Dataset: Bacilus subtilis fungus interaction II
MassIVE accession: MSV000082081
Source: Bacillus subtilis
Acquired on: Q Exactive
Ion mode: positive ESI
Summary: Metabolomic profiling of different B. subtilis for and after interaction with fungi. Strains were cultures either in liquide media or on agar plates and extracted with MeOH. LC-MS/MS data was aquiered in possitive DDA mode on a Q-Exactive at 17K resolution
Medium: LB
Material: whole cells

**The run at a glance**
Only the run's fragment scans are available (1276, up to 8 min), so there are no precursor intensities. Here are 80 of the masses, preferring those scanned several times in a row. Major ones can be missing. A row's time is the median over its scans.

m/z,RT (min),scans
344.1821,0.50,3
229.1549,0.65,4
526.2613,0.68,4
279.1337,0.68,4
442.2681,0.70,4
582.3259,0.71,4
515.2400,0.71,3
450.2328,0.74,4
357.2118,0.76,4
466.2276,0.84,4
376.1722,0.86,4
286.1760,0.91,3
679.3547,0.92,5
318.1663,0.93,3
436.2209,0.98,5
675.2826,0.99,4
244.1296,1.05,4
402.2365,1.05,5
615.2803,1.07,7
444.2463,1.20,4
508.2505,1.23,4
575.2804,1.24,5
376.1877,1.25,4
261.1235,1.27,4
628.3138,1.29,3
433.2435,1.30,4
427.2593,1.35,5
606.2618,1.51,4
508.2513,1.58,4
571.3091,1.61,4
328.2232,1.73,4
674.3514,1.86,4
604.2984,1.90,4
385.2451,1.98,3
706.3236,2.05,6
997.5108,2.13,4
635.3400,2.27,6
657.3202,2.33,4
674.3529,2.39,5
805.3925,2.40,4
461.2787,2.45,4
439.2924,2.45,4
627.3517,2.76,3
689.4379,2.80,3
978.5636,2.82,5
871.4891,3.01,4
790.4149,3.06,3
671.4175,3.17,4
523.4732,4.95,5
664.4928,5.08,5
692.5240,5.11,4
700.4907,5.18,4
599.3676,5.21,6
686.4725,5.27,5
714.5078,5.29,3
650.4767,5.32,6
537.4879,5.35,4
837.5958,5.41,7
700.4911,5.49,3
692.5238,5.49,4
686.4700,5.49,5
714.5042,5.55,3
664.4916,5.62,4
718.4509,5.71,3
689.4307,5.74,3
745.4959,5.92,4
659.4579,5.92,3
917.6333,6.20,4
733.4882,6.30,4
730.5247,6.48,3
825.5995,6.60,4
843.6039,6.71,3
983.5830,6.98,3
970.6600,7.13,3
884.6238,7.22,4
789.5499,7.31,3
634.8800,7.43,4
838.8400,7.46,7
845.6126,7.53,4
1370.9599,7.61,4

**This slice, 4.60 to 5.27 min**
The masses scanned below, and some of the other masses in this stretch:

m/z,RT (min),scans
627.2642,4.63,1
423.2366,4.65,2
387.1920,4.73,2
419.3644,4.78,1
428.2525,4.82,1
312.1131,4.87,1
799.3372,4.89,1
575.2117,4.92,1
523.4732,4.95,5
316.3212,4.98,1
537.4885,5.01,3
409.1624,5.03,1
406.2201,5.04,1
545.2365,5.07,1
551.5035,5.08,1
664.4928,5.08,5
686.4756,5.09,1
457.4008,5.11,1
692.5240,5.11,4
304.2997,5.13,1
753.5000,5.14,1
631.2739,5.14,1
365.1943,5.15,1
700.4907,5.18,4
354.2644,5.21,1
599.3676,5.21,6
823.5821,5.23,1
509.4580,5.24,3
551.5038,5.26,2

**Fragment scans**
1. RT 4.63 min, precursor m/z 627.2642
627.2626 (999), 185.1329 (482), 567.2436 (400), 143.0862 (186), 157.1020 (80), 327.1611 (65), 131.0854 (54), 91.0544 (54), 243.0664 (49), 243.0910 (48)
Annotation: Losses from the precursor: C2H4O2 to 567.2436. Assigned ions: 185.1329 C14H17+, 143.0862 C11H11+. Best ion formula, uncertain: C28H44NaO14+.

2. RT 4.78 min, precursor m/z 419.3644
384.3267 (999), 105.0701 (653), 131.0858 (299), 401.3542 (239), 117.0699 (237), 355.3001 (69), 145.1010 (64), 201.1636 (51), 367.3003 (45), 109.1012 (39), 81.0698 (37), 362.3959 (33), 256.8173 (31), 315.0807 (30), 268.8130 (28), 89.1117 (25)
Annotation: C26H47N2O2+; most likely C26H46N2O2 as [M+H]+. No structure assigned.

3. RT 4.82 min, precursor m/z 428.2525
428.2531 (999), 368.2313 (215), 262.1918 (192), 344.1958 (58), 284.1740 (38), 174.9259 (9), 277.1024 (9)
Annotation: Losses from the precursor: C2H4O2 to 368.2313. Fragment formulas: 368.2313 C20H31N3NaO2+, 284.1740 C15H23N3NaO+, 262.1918 C15H24N3O+. C22H35N3NaO4+; most likely C22H35N3O4 as [M+Na]+. No structure assigned.

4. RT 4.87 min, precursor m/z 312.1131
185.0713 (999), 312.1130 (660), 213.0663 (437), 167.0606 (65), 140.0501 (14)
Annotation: Peaks explained: 185.0713 C11H9N2O+, 167.0606 C11H7N2+. C20H14N3O+; most likely C20H13N3O as [M+H]+. No structure assigned.
Structure candidates for C20H13N3O [M+H]+, most likely first: (1H-Indol-3-yl)(9H-pyrido[3,4-b]indol-1-yl)methanone, O=C(c1c[nH]c2ccccc12)c1nccc2c1[nH]c1ccccc12: 16%; Marinoquinoline F, O=C(c1c[nH]c2ccccc12)c1nc2ccccc2c2cc[nH]c12: 10%; none of these: 74%

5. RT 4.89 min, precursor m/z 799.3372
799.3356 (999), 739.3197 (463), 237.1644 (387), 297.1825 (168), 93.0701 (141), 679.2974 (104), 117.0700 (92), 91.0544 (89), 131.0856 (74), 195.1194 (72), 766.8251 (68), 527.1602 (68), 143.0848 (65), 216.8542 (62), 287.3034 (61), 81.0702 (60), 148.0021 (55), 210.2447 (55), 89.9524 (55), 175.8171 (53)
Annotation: Low-mass fragments fit 131.0856 C10H11+, 117.0700 C9H9+, 93.0701 C7H9+, 91.0544 C7H7+, 81.0702 C6H9+. Commonly read as 91.0544 (benzyl or tropylium), though other structures fit.

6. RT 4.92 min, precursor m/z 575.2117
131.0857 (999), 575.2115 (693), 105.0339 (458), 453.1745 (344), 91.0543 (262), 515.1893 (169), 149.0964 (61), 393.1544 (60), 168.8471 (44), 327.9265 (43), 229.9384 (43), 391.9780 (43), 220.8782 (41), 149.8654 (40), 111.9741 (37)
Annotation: Losses from the precursor: C2H4O2 to 515.1893. Low-mass fragments fit 131.0857 C10H11+, 91.0543 C7H7+. Commonly read as 91.0543 (benzyl or tropylium), though other structures fit. Tentative formulas, best first: C27H36NaO12+ 0.32; C29H35O12+ 0.28.

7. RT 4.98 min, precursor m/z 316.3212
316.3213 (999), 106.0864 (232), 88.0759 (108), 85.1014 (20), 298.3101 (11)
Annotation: Composition C19H42NO2+; not identified further.

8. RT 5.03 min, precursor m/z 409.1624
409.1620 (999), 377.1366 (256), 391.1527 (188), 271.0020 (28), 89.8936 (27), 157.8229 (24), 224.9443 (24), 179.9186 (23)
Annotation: Losses from the precursor: H2O to 391.1527, CH4O to 377.1366. Best ion formula, uncertain: C22H26NaO6+.

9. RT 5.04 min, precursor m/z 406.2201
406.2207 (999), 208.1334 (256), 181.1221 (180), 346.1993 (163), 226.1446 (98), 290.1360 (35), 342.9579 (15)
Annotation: Losses from the precursor: C2H4O2 to 346.1993. Tentative formulas, best first: C20H33NNaO6+ 0.13.

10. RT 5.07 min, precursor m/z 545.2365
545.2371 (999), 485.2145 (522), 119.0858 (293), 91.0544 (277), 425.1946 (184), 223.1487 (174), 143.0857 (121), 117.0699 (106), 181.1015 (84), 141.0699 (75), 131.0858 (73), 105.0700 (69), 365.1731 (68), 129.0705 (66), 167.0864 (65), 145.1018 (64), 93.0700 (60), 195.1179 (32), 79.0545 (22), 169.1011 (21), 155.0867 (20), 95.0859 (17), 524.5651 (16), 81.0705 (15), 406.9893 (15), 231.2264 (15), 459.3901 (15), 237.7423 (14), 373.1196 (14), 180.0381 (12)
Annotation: Assigned product ions: 485.2145 C25H34NaO8+, 223.1487 C17H19+, 143.0857 C11H11+, 119.0858 C9H11+, 117.0699 C9H9+, 91.0544 C7H7+. C27H38NaO10+; most likely C27H38O10 as [M+Na]+. No structure assigned.

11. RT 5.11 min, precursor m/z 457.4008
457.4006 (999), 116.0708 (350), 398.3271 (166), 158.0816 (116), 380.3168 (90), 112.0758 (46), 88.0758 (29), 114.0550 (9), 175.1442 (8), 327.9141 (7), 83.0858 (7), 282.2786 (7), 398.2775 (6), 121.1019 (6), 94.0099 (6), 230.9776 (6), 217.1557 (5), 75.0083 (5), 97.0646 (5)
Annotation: Composition C26H53N2O4+; not identified further.

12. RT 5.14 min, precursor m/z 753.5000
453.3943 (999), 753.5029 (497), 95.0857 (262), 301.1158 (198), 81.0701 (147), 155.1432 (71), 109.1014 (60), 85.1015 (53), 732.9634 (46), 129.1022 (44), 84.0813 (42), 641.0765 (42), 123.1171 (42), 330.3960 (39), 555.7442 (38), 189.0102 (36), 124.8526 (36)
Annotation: Low-mass fragments fit 109.1014 C8H13+, 95.0857 C7H11+, 85.1015 C6H13+, 81.0701 C6H9+.

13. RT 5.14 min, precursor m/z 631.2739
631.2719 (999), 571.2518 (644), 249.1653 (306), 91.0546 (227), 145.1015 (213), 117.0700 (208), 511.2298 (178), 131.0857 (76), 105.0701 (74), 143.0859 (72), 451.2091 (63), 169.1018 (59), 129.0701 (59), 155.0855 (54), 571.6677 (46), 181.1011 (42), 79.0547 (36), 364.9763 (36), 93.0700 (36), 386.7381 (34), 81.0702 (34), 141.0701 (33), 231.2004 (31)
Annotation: Losses from the precursor: C2H4O2 to 571.2518. C31H44NaO12+; most likely C31H44O12 as [M+Na]+. No structure assigned.

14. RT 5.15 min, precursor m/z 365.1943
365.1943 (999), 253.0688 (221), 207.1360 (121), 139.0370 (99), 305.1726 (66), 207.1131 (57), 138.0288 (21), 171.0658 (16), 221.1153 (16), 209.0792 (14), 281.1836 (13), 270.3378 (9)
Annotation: C18H30NaO6+; most likely C18H30O6 as [M+Na]+. No structure assigned.

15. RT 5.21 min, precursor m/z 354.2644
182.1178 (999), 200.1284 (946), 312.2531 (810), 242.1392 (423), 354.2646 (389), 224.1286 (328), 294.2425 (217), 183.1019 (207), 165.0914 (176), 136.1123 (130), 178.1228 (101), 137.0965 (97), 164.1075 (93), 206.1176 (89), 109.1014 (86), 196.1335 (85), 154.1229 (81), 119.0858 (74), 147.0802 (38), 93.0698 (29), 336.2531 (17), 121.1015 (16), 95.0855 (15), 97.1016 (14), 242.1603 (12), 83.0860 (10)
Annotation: Fragment formulas: 312.2531 C18H34NO3+, 242.1392 C12H20NO4+, 200.1284 C10H18NO3+, 182.1178 C10H16NO2+. Composition C20H36NO4+; not identified further.

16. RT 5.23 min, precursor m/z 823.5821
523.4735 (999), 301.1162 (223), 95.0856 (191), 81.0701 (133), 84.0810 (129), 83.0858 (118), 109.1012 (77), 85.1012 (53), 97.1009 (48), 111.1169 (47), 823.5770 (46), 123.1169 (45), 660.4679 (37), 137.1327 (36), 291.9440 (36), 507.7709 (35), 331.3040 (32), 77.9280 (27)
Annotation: Tentatively CCCCCCCCCCCCCCC(=O)OCC(COP(=O)(O)OCC(O)COC(=O)C(N)CCCCN)OC(=O)CCCCCCCCCCCCCC or a related isomer (C42H83N2O11P, [M+H]+).
Structure candidates for C42H83N2O11P [M+H]+, most likely first: CCCCCCCCCCCCCCC(=O)OCC(COP(=O)(O)OCC(O)COC(=O)C(N)CCCCN)OC(=O)CCCCCCCCCCCCCC: 32%; CC(C)CCCCCCCCCCCC(=O)OCC(COP(=O)(O)OCC(O)COC(=O)C(N)CCCCN)OC(=O)CCCCCCCCCCCC(C)C (in silico): 6%; none of these: 62%

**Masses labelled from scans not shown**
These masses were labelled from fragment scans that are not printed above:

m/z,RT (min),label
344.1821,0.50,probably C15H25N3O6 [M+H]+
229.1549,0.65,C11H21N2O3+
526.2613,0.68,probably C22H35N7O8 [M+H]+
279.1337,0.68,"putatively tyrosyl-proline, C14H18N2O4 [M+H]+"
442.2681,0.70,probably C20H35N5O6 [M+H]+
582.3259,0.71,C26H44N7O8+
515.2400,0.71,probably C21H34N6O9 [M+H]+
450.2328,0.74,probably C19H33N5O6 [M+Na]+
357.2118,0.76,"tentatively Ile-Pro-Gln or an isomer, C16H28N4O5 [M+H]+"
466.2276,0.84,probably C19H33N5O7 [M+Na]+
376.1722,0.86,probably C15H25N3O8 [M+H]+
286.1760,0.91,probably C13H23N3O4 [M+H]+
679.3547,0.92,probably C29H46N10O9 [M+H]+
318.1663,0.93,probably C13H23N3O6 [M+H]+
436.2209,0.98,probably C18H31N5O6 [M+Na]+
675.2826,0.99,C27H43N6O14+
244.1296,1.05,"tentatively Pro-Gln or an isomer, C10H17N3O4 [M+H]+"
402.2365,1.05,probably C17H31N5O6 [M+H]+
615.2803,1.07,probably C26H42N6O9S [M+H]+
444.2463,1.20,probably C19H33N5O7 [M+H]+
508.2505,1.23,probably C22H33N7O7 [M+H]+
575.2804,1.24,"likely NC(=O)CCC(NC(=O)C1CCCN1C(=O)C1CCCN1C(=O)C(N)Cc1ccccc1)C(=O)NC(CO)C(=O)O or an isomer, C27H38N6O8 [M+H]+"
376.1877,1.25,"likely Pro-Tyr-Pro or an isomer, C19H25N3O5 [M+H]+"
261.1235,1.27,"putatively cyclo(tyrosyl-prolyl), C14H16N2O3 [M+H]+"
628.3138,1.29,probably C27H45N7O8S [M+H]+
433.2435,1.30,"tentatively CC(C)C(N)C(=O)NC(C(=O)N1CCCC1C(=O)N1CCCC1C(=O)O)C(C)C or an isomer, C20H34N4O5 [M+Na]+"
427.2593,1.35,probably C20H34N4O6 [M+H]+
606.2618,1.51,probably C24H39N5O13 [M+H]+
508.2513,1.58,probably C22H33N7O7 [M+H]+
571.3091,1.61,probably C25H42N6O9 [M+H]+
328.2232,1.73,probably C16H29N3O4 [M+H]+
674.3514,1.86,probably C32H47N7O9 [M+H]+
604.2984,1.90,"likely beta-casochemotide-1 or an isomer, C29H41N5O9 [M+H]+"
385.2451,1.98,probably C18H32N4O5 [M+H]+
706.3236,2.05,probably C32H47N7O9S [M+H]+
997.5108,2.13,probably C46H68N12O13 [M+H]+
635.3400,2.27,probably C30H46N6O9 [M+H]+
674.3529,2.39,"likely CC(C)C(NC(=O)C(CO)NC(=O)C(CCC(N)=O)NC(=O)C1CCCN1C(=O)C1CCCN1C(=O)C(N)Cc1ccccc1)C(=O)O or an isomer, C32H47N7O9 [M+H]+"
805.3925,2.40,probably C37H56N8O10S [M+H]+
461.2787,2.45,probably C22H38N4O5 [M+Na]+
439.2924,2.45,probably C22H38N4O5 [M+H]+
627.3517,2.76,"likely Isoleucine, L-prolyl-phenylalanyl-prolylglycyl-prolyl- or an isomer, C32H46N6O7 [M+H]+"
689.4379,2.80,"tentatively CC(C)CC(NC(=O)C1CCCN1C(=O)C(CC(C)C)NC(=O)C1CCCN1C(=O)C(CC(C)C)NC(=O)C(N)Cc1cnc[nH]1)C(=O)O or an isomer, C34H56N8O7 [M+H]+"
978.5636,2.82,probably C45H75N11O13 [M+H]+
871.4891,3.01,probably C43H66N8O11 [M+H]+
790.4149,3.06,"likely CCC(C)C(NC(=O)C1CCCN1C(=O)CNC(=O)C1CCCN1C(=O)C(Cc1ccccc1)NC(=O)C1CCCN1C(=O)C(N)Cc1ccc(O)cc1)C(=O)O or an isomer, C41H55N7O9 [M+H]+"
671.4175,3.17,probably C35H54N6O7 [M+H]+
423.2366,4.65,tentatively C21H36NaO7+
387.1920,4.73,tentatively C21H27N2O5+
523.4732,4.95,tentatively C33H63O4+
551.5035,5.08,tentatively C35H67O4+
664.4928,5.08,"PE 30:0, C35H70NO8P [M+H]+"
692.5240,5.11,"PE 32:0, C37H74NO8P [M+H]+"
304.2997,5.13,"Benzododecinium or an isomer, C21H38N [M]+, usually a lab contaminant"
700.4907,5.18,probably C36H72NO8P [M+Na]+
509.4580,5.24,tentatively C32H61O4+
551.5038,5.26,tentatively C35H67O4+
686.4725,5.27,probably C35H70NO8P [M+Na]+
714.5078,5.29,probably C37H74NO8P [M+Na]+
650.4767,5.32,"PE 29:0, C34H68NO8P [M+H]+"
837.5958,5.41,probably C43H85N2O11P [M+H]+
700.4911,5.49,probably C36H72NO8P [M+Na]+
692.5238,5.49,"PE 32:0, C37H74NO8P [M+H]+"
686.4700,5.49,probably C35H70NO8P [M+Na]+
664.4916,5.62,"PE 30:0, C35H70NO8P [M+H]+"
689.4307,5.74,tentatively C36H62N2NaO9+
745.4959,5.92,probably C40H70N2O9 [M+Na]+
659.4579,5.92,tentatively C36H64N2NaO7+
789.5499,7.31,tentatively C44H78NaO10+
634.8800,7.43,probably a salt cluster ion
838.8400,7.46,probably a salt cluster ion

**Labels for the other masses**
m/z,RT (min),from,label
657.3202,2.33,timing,probably [M+Na]+ of the molecule that gives 635.3400 (C30H46N6O9)
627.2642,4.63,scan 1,tentatively C28H44NaO14+
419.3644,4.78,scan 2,probably C26H46N2O2 [M+H]+
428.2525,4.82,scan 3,probably C22H35N3O4 [M+Na]+
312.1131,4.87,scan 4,probably C20H13N3O [M+H]+
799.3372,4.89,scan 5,unlabelled
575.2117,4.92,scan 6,unlabelled
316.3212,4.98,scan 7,C19H42NO2+
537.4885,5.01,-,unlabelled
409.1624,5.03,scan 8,tentatively C22H26NaO6+
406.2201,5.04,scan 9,unlabelled
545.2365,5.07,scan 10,probably C27H38O10 [M+Na]+
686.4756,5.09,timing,probably [M+Na]+ of the molecule that gives 664.4928 (PE 30:0)
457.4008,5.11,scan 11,C26H53N2O4+
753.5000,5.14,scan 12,unlabelled
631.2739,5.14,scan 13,probably C31H44O12 [M+Na]+
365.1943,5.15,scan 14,probably C18H30O6 [M+Na]+
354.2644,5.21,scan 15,C20H36NO4+
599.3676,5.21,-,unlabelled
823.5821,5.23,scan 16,"tentatively CCCCCCCCCCCCCCC(=O)OCC(COP(=O)(O)OCC(O)COC(=O)C(N)CCCCN)OC(=O)CCCCCCCCCCCCCC or an isomer, C42H83N2O11P [M+H]+"
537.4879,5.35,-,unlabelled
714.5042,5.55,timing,probably [M+Na]+ of the molecule that gives 692.5238 (PE 32:0)
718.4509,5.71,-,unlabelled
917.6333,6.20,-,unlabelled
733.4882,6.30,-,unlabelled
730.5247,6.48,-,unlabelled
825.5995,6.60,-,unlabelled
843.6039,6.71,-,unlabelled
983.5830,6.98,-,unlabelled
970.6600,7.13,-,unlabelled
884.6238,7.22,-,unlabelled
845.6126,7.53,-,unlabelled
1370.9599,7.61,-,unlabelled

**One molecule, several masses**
- At 2.27 min, 2 masses probably come from one molecule, C30H46N6O9: 635.3400 [M+H]+ and 657.3202 [M+Na]+.
- At 5.08 min, 2 masses probably come from one molecule, PE 30:0 (C35H70NO8P): 664.4928 [M+H]+ and 686.4756 [M+Na]+.
- At 5.49 min, 2 masses probably come from one molecule, PE 32:0 (C37H74NO8P): 692.5238 [M+H]+ and 714.5042 [M+Na]+.